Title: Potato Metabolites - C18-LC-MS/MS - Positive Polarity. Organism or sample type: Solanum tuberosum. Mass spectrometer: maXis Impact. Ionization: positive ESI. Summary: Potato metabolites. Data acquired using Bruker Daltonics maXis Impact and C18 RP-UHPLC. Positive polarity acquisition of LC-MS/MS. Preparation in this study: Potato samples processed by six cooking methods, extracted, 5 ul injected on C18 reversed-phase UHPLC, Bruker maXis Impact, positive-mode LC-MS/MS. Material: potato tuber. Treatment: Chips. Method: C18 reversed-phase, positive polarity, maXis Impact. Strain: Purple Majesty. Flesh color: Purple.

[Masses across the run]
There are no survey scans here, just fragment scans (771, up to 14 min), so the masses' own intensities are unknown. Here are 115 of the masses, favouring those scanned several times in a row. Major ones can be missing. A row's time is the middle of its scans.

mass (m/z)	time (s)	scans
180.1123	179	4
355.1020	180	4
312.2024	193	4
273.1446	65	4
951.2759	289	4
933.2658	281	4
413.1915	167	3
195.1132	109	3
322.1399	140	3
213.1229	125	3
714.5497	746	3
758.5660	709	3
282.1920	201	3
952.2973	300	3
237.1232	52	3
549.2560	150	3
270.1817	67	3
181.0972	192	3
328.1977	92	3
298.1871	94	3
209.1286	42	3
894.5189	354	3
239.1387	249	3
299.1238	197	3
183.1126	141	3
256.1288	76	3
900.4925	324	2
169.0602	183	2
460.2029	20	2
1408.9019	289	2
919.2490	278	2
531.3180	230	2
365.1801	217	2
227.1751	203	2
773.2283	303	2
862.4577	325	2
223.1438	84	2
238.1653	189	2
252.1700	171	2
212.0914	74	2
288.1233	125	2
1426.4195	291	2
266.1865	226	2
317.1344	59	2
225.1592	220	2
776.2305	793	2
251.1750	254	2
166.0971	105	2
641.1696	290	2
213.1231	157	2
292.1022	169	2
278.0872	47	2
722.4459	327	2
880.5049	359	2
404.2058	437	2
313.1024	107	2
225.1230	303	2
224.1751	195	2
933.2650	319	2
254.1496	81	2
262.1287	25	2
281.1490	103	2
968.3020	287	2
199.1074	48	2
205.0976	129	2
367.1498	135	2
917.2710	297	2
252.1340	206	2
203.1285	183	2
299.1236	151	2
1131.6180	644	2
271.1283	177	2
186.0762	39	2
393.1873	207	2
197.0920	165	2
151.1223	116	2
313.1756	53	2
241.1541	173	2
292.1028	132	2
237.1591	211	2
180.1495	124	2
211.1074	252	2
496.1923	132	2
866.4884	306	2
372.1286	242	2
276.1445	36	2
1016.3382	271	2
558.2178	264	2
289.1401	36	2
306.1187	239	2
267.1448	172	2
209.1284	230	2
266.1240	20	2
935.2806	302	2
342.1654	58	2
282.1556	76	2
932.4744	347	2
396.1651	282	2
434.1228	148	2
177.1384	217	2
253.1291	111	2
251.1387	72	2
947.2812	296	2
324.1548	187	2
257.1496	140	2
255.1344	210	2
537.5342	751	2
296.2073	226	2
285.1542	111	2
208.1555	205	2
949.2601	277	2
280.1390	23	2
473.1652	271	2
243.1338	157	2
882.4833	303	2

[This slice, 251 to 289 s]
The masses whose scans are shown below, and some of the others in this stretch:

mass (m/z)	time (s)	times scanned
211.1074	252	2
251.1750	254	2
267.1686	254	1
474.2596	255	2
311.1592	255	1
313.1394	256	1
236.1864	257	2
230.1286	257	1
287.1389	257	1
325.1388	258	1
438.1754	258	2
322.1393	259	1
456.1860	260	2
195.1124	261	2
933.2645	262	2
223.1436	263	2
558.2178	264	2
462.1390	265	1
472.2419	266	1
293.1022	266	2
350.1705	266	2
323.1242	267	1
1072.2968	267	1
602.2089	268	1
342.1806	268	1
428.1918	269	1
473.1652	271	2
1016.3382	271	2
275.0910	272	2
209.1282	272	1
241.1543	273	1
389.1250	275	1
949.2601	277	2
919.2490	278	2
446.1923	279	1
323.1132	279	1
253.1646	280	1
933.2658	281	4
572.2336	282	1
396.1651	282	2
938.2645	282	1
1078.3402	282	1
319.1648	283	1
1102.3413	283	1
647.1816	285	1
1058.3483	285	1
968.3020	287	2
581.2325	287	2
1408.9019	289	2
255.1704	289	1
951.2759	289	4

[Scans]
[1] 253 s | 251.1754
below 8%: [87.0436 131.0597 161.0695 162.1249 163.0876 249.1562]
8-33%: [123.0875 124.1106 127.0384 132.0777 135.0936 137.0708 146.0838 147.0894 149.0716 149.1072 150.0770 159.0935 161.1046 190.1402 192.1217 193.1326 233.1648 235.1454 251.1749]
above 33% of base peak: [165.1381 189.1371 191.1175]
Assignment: Likely formula C14H22N2O2 ([M+H]+, ion C14H23N2O2+).
Fragment ions:
87.0436 C4H7O2+
124.1106 C8H14N+
131.0597 C8H7N2+
137.0708 C7H9N2O+
149.0716 C8H9N2O+
149.1072 C9H13N2+
165.1381 C10H17N2+ (loss of C4H6O2)
189.1371 C12H17N2+ (loss of C2H6O2)
191.1175 C11H15N2O+ (loss of C3H8O)
193.1326 C11H17N2O+ (loss of C3H6O)
233.1648 C14H21N2O+ (loss of H2O)
235.1454 C13H19N2O2+ (loss of CH4)
251.1749 C14H23N2O2+ (precursor)

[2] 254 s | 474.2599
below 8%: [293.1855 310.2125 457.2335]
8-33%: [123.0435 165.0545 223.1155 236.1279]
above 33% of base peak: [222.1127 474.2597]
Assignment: [M+H]+ of C25H35N3O6, probably Di-dihydrocaffeoyl spermidine, O=C(CCc1ccc(O)c(O)c1)NCCCCNCCCNC(=O)CCc1ccc(O)c(O)c1. Class: Phenols.
Fragment ions:
123.0435 C7H7O2+
165.0545 C9H9O3+
222.1127 C12H16NO3+
236.1279 C13H18NO3+
474.2597 C25H36N3O6+ (precursor)
Ranked candidates for C25H35N3O6 [M+H]+:
Di-dihydrocaffeoyl spermidine, O=C(CCc1ccc(O)c(O)c1)NCCCCNCCCNC(=O)CCc1ccc(O)c(O)c1 0.81
NCCCCN(CCCNC(=O)CCc1ccc(O)c(O)c1)C(=O)CCc1ccc(O)c(O)c1 0.06
NCCCNCCCCN(C(=O)CCc1ccc(O)c(O)c1)C(=O)CCc1ccc(O)c(O)c1 0.03
NCCCN(CCCCNC(=O)CCc1ccc(O)c(O)c1)C(=O)CCc1ccc(O)c(O)c1 0.03
other 0.07

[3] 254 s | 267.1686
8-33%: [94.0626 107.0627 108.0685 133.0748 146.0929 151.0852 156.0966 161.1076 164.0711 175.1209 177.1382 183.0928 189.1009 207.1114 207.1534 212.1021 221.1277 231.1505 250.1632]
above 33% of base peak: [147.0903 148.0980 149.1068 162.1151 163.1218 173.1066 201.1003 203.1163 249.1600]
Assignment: Ion formula probably C14H23N2O3+. This scan alone may not settle the call.
Fragment ions:
108.0685 C6H8N2+•
133.0748 C8H9N2+
147.0903 C9H11N2+
148.0980 C9H12N2+•
149.1068 C9H13N2+
151.0852 C8H11N2O+
161.1076 C10H13N2+
162.1151 C10H14N2+•
163.1218 C10H15N2+
164.0711 C9H10NO2+
173.1066 C11H13N2+
177.1382 C11H17N2+ (loss of C3H6O3)
189.1009 C11H13N2O+
201.1003 C12H13N2O+
203.1163 C12H15N2O+
207.1114 C11H15N2O2+ (loss of C3H8O)
221.1277 C12H17N2O2+ (loss of C2H6O)
231.1505 C14H19N2O+ (loss of 2 H2O)
249.1600 C14H21N2O2+ (loss of H2O)

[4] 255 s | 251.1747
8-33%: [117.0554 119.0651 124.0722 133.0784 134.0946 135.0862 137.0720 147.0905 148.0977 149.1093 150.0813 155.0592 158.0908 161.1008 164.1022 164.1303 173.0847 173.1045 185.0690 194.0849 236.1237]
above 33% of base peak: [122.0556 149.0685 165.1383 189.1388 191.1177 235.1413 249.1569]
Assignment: Ion formula probably C14H23N2O2+. Much of the strong signal is not assigned to this ion.

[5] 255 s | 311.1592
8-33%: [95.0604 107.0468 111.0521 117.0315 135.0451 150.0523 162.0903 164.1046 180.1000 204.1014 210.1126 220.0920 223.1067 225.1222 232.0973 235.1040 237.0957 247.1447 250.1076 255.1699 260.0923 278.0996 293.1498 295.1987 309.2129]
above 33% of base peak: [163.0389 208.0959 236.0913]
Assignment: Neutral losses: H2O to 293.1498. Ranked ion formulas (unconfirmed): C15H23N2O5+ 0.77. If right, neutral C15H22N2O5, [M+H]+. Under C15H23N2O5+: assigned product ions: 293.1498 C15H21N2O4+, 255.1699 C13H23N2O3+, 250.1076 C13H16NO4+, 247.1447 C14H19N2O2+, 236.0913 C12H14NO4+, 232.0973 C13H14NO3+, 225.1222 C11H17N2O3+, 223.1067 C11H15N2O3+, 210.1126 C11H16NO3+, 208.0959 C11H14NO3+, 204.1014 C12H14NO2+, 163.0389 C9H7O3+, 162.0903 C10H12NO+, 95.0604 C5H7N2+. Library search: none.

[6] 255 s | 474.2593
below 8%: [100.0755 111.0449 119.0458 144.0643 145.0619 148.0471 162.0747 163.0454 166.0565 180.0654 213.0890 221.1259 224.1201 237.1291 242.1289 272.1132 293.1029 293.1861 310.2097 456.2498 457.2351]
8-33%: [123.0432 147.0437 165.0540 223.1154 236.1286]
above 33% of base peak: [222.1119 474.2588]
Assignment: Likely Di-dihydrocaffeoyl spermidine, O=C(CCc1ccc(O)c(O)c1)NCCCCNCCCNC(=O)CCc1ccc(O)c(O)c1 or a close isomer (C25H35N3O6, [M+H]+).
Fragment ions:
111.0449 C6H7O2+
123.0432 C7H7O2+
147.0437 C9H7O2+
162.0747 C6H12NO4+
165.0540 C9H9O3+
222.1119 C12H16NO3+
236.1286 C13H18NO3+
293.1861 C16H25N2O3+
474.2588 C25H36N3O6+ (precursor)
Ranked candidates for C25H35N3O6 [M+H]+:
Di-dihydrocaffeoyl spermidine, O=C(CCc1ccc(O)c(O)c1)NCCCCNCCCNC(=O)CCc1ccc(O)c(O)c1 0.32
NCCCCN(CCCNC(=O)CCc1ccc(O)c(O)c1)C(=O)CCc1ccc(O)c(O)c1 0.09
NCCCN(CCCCNC(=O)CCc1ccc(O)c(O)c1)C(=O)CCc1ccc(O)c(O)c1 0.06
other 0.53

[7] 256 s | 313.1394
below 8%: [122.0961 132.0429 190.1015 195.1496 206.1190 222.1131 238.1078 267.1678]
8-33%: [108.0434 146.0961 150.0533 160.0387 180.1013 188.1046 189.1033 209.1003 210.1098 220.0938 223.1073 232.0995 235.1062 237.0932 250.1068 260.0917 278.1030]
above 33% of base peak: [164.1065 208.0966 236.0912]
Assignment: Likely formula C14H20N2O6 ([M+H]+, ion C14H21N2O6+).
Fragment ions:
108.0434 C6H6NO+
122.0961 C8H12N+
132.0429 C8H6NO+
146.0961 C10H12N+
160.0387 C9H6NO2+
164.1065 C10H14NO+
180.1013 C10H14NO2+
195.1496 C11H19N2O+
208.0966 C11H14NO3+
222.1131 C12H16NO3+ (loss of C2H5NO3)
223.1073 C11H15N2O3+ (loss of C3H6O3)
235.1062 C12H15N2O3+ (loss of C2H6O3)
236.0912 C12H14NO4+ (loss of C2H7NO2)
238.1078 C12H16NO4+ (loss of C2H5NO2)
250.1068 C13H16NO4+ (loss of CH5NO2)
260.0917 C14H14NO4+ (loss of 2 H2O + NH3)
278.1030 C14H16NO5+ (loss of H2O + NH3)

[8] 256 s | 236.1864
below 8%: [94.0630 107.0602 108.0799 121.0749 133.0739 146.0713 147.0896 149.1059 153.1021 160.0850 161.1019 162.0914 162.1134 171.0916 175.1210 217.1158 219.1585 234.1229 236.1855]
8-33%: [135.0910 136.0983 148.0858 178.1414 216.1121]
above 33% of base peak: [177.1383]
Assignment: Likely formula C12H21N5 ([M+H]+, ion C12H22N5+).
Fragment ions:
121.0749 C7H9N2+
135.0910 C8H11N2+
136.0983 C8H12N2+•
148.0858 C8H10N3+ (loss of C4H12N2)
177.1383 C11H17N2+ (loss of CH5N3)
236.1855 C12H22N5+ (precursor)

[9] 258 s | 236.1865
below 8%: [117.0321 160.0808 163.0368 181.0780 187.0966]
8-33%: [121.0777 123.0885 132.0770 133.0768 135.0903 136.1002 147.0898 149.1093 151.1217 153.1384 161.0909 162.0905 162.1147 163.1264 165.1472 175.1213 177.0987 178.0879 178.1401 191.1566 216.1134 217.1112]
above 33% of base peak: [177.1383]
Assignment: Likely formula C12H21N5 ([M+H]+, ion C12H22N5+). This scan alone may not settle the call.
Fragment ions:
133.0768 C8H9N2+
135.0903 C8H11N2+
136.1002 C8H12N2+•
151.1217 C9H15N2+ (loss of C3H7N3)
153.1384 C9H17N2+ (loss of C3H5N3)
175.1213 C11H15N2+ (loss of CH7N3)
177.1383 C11H17N2+ (loss of CH5N3)

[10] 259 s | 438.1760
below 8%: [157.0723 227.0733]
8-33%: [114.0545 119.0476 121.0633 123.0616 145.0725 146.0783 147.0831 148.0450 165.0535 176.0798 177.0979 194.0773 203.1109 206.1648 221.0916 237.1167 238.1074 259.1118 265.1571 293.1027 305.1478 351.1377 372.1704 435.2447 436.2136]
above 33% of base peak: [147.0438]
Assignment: Ion formula probably C21H28NO9+. This ion alone may not settle the call.
Fragment ions:
114.0545 C5H8NO2+
121.0633 C8H9O+
147.0438 C9H7O2+
165.0535 C9H9O3+
238.1074 C12H16NO4+
259.1118 C19H15O+
265.1571 C19H21O+
293.1027 C15H17O6+

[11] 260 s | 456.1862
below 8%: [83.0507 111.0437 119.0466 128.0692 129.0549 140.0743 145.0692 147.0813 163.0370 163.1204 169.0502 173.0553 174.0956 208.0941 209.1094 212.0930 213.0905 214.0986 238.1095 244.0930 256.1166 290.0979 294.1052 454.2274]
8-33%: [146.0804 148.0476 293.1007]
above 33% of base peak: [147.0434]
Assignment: Likely formula C21H29NO10 ([M+H]+, ion C21H30NO10+).
Fragment ions:
111.0437 C6H7O2+
129.0549 C6H9O3+
146.0804 C6H12NO3+
147.0434 C9H7O2+
293.1007 C15H17O6+

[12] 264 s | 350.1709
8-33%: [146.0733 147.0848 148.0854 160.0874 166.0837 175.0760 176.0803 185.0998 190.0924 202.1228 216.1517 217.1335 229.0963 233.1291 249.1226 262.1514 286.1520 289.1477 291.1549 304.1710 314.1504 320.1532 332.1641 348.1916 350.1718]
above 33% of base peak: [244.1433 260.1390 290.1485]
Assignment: Likely formula C17H23N3O5 ([M+H]+, ion C17H24N3O5+). This scan alone may not settle the call.
Fragment ions:
146.0733 C10H10O+•
148.0854 C8H10N3+
160.0874 C9H10N3+
175.0760 C11H11O2+
176.0803 C9H10N3O+
202.1228 C13H16NO+
216.1517 C15H20O+•
217.1335 C13H17N2O+
229.0963 C13H13N2O2+
233.1291 C13H17N2O2+
244.1433 C14H18N3O+
249.1226 C13H17N2O3+
260.1390 C14H18N3O2+ (loss of C3H6O3)
286.1520 C13H22N2O5+•
290.1485 C15H20N3O3+ (loss of C2H4O2)
291.1549 C15H21N3O3+•
314.1504 C17H20N3O3+ (loss of 2 H2O)
350.1718 C17H24N3O5+ (precursor)

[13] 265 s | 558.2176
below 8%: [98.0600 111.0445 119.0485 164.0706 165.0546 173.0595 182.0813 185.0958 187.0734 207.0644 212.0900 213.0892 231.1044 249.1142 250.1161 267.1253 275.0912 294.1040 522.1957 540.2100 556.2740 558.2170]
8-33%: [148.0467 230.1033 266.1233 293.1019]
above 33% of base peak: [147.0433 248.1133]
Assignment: Likely formula C25H35NO13 ([M+H]+, ion C25H36NO13+).
Fragment ions:
98.0600 C5H8NO+
119.0485 C8H7O+
147.0433 C9H7O2+
173.0595 C11H9O2+
182.0813 C9H12NO3+
212.0900 C10H14NO4+
213.0892 C14H13O2+
230.1033 C10H16NO5+
248.1133 C10H18NO6+
266.1233 C10H20NO7+
293.1019 C15H17O6+
558.2170 C25H36NO13+ (precursor)

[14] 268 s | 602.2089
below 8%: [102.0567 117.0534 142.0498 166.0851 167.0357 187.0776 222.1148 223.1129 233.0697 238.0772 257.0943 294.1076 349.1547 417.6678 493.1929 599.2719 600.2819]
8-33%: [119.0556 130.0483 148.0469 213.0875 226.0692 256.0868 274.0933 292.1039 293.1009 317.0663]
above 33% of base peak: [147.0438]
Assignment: Ion formula probably C26H36NO15+.
Fragment ions:
117.0534 C5H9O3+
147.0438 C9H7O2+
166.0851 C9H12NO2+
223.1129 C16H15O+
226.0692 C10H12NO5+
257.0943 C19H13O+
274.0933 C11H16NO7+
292.1039 C11H18NO8+
293.1009 C15H17O6+
317.0663 C16H13O7+

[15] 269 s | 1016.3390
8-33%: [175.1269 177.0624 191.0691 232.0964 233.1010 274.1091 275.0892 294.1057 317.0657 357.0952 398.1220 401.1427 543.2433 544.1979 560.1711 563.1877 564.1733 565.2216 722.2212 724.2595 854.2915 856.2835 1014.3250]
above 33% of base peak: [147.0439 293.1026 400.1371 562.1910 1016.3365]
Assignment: Ion formula probably C48H58NO23+. This scan alone may not settle the call.
Fragment ions:
147.0439 C9H7O2+
191.0691 C11H11O3+
232.0964 C13H14NO3+
233.1010 C10H17O6+
275.0892 C15H15O5+
293.1026 C15H17O6+
317.0657 C16H13O7+
357.0952 C19H17O7+
398.1220 C21H20NO7+
400.1371 C21H22NO7+
562.1910 C27H32NO12+
563.1877 C31H31O10+
565.2216 C35H33O7+
1016.3365 C48H58NO23+ (precursor)

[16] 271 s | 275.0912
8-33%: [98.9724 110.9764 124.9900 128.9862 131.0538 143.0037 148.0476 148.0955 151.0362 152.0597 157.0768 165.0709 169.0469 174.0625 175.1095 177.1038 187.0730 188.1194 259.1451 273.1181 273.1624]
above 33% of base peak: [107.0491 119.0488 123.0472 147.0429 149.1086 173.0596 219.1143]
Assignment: Likely formula C15H14O5 ([M+H]+, ion C15H15O5+). Much of the strong signal is not assigned to this ion.

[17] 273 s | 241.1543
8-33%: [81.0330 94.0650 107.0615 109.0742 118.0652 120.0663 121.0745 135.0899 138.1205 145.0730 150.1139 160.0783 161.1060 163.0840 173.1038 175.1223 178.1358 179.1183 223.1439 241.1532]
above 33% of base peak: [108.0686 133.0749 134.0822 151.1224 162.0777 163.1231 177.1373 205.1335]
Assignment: Likely formula C12H20N2O3 ([M+H]+, ion C12H21N2O3+).
Fragment ions:
81.0330 C5H5O+
94.0650 C6H8N+
108.0686 C6H8N2+•
118.0652 C8H8N+
120.0663 C4H10NO3+
150.1139 C9H14N2+•
151.1224 C9H15N2+ (loss of C3H6O3)
161.1060 C10H13N2+
162.0777 C9H10N2O+•
163.1231 C10H15N2+ (loss of C2H6O3)
175.1223 C11H15N2+
177.1373 C11H17N2+ (loss of CH2O2 + H2O)
179.1183 C10H15N2O+ (loss of C2H6O2)
205.1335 C12H17N2O+ (loss of 2 H2O)
223.1439 C12H19N2O2+ (loss of H2O)
241.1532 C12H21N2O3+ (precursor)

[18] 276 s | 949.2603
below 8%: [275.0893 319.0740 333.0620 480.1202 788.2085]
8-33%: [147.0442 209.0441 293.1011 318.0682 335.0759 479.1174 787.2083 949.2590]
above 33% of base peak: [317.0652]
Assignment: [M]+ of C43H49O24; a weak lead is COc1cc(-c2[o+]c3cc(O)cc(OC4OC(CO)C(O)C(O)C4O)c3cc2OC2OC(COC3OC(C)C(OC(=O)C=Cc4ccc(O)c(O)c4)C(O)C3O)C(O)C(O)C2O)cc(O)c1O or something close to it. Class: Flavonoids.
Fragment ions:
147.0442 C9H7O2+
209.0441 C10H9O5+
293.1011 C15H17O6+
317.0652 C16H13O7+
333.0620 C16H13O8+
335.0759 C16H15O8+
479.1174 C22H23O12+
787.2083 C37H39O19+
949.2590 C43H49O24+ (precursor)
Ranked candidates for C43H49O24 [M]+:
COc1cc(-c2[o+]c3cc(O)cc(OC4OC(CO)C(O)C(O)C4O)c3cc2OC2OC(COC3OC(C)C(OC(=O)C=Cc4ccc(O)c(O)c4)C(O)C3O)C(O)C(O)C2O)cc(O)c1O 0.38
COc1cc(-c2[o+]c3cc(O)cc(OC4OC(CO)C(O)C(O)C4O)c3cc2OC2OC(COC3OC(C)C(O)C(O)C3O)C(O)C(OC(=O)C=Cc3ccc(O)c(O)c3)C2O)cc(O)c1O 0.06
other 0.56

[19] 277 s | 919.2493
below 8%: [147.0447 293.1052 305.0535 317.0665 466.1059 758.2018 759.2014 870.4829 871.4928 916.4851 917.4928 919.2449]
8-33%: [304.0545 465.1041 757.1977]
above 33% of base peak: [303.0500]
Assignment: [M]+ of C42H47O23; a weak lead is Delphinidin-3-coumaroyl rutinoside-5-glucoside, CC1OC(OCC2OC(Oc3cc4c(OC5OC(CO)C(O)C(O)C5O)cc(O)cc4[o+]c3-c3cc(O)c(O)c(O)c3)C(O)C(O)C2O)C(O)C(O)C1OC(=O)C=Cc1ccc(O)cc1 or something close to it.
Fragment ions:
303.0500 C15H11O7+
317.0665 C16H13O7+
757.1977 C36H37O18+
919.2449 C42H47O23+ (precursor)

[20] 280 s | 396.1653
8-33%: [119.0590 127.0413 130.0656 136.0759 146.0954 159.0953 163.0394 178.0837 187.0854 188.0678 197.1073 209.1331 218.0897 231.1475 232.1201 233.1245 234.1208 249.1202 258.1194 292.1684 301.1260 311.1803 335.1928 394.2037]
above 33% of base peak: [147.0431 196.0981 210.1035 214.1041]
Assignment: Ion formula probably C19H26NO8+. This scan alone may not settle the call.

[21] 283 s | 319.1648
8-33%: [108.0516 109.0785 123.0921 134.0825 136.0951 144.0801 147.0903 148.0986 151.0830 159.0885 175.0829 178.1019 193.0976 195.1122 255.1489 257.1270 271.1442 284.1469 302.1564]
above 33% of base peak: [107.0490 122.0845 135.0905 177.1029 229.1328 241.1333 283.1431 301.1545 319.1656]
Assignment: Likely formula C17H22N2O4 ([M+H]+, ion C17H23N2O4+).
Fragment ions:
107.0490 C7H7O+
122.0845 C7H10N2+•
123.0921 C7H11N2+
134.0825 C8H10N2+•
135.0905 C8H11N2+
144.0801 C10H10N+
147.0903 C9H11N2+
148.0986 C9H12N2+•
177.1029 C10H13N2O+
193.0976 C10H13N2O2+
195.1122 C10H15N2O2+
229.1328 C14H17N2O+ (loss of C3H6O3)
241.1333 C15H17N2O+ (loss of C2H6O3)
255.1489 C16H19N2O+ (loss of CH2O2 + H2O)
257.1270 C15H17N2O2+ (loss of C2H6O2)
271.1442 C16H19N2O2+ (loss of CH4O2)
283.1431 C17H19N2O2+ (loss of 2 H2O)
301.1545 C17H21N2O3+ (loss of H2O)
319.1656 C17H23N2O4+ (precursor)

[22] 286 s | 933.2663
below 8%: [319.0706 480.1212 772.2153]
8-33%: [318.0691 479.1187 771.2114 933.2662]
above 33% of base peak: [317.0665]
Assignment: [M]+, C43H49O23, COc1cc(-c2[o+]c3cc(O)cc(OC4OC(CO)C(O)C(O)C4O)c3cc2OC2OC(COC3OC(C)C(OC(=O)C=Cc4ccc(O)cc4)C(O)C3O)C(O)C(O)C2O)cc(O)c1O, Petunidin-3-coumaroyl rutinoside-5-glucoside [level 2] Isomers are not excluded.
Fragment ions:
317.0665 C16H13O7+
479.1187 C22H23O12+
771.2114 C37H39O18+
933.2662 C43H49O23+ (precursor)

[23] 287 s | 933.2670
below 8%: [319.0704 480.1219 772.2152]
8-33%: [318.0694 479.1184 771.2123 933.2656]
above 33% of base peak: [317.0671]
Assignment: Petunidin-3-coumaroyl rutinoside-5-glucoside, C43H49O23, [M]+, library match (level 2). SMILES C(O)C1OC(Oc2cc(O)cc3[o+]c(-c4cc(O)c(O)c(OC)c4)c(OC4OC(COC5OC(C)C(OC(=O)C=Cc6ccc(O)cc6)C(O)C5O)C(O)C(O)C4O)cc23)C(O)C(O)C1O A positional isomer or stereoisomer could give the same spectrum.
Fragment ions:
317.0671 C16H13O7+
479.1184 C22H23O12+
771.2123 C37H39O18+
933.2656 C43H49O23+ (precursor)

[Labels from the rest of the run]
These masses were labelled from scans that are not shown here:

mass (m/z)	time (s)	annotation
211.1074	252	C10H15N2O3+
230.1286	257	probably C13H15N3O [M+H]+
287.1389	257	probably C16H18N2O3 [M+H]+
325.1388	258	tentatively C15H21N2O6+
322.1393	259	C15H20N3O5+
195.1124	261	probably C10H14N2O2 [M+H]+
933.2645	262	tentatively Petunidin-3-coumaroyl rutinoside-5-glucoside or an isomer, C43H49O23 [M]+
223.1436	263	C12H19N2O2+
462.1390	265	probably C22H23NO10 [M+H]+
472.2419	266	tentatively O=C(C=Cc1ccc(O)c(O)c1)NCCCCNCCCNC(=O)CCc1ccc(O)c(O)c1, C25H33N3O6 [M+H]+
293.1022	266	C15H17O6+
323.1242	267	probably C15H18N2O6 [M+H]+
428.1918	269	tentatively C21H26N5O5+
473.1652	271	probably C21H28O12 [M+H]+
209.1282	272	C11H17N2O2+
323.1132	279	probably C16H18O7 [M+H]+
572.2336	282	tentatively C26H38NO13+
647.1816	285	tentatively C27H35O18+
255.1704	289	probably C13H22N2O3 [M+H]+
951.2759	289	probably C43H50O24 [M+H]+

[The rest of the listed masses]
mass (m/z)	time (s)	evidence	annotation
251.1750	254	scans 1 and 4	probably C14H22N2O2 [M+H]+
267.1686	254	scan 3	tentatively C14H23N2O3+
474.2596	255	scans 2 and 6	likely Di-dihydrocaffeoyl spermidine, C25H35N3O6 [M+H]+
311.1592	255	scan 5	no label
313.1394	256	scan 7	probably C14H20N2O6 [M+H]+
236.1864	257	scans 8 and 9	probably C12H21N5 [M+H]+
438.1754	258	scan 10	tentatively C21H28NO9+
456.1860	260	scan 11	probably C21H29NO10 [M+H]+
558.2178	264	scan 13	probably C25H35NO13 [M+H]+
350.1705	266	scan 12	probably C17H23N3O5 [M+H]+
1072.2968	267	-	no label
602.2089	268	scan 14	tentatively C26H36NO15+
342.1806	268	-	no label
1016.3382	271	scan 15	tentatively C48H58NO23+
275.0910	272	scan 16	probably C15H14O5 [M+H]+ (the spectrum may be mixed)
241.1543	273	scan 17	probably C12H20N2O3 [M+H]+
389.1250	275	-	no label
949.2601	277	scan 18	tentatively COc1cc(-c2[o+]c3cc(O)cc(OC4OC(CO)C(O)C(O)C4O)c3cc2OC2OC(COC3OC(C)C(OC(=O)C=Cc4ccc(O)c(O)c4)C(O)C3O)C(O)C(O)C2O)cc(O)c1O or an isomer, C43H49O24 [M]+
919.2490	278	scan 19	tentatively Delphinidin-3-coumaroyl rutinoside-5-glucoside or an isomer, C42H47O23 [M]+
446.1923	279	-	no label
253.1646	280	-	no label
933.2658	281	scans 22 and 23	putatively Petunidin-3-coumaroyl rutinoside-5-glucoside or an isomer, C43H49O23 [M]+
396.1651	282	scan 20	tentatively C19H26NO8+
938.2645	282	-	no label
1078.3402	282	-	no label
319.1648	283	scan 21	probably C17H22N2O4 [M+H]+
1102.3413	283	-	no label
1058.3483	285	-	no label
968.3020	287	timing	probably [M+NH4]+ of the molecule that gives 951.2759 (C43H50O24)
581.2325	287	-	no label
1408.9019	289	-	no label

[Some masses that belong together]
- At 289 s, 2 masses probably come from one molecule, C43H50O24: 951.2759 [M+H]+ and 968.3020 [M+NH4]+.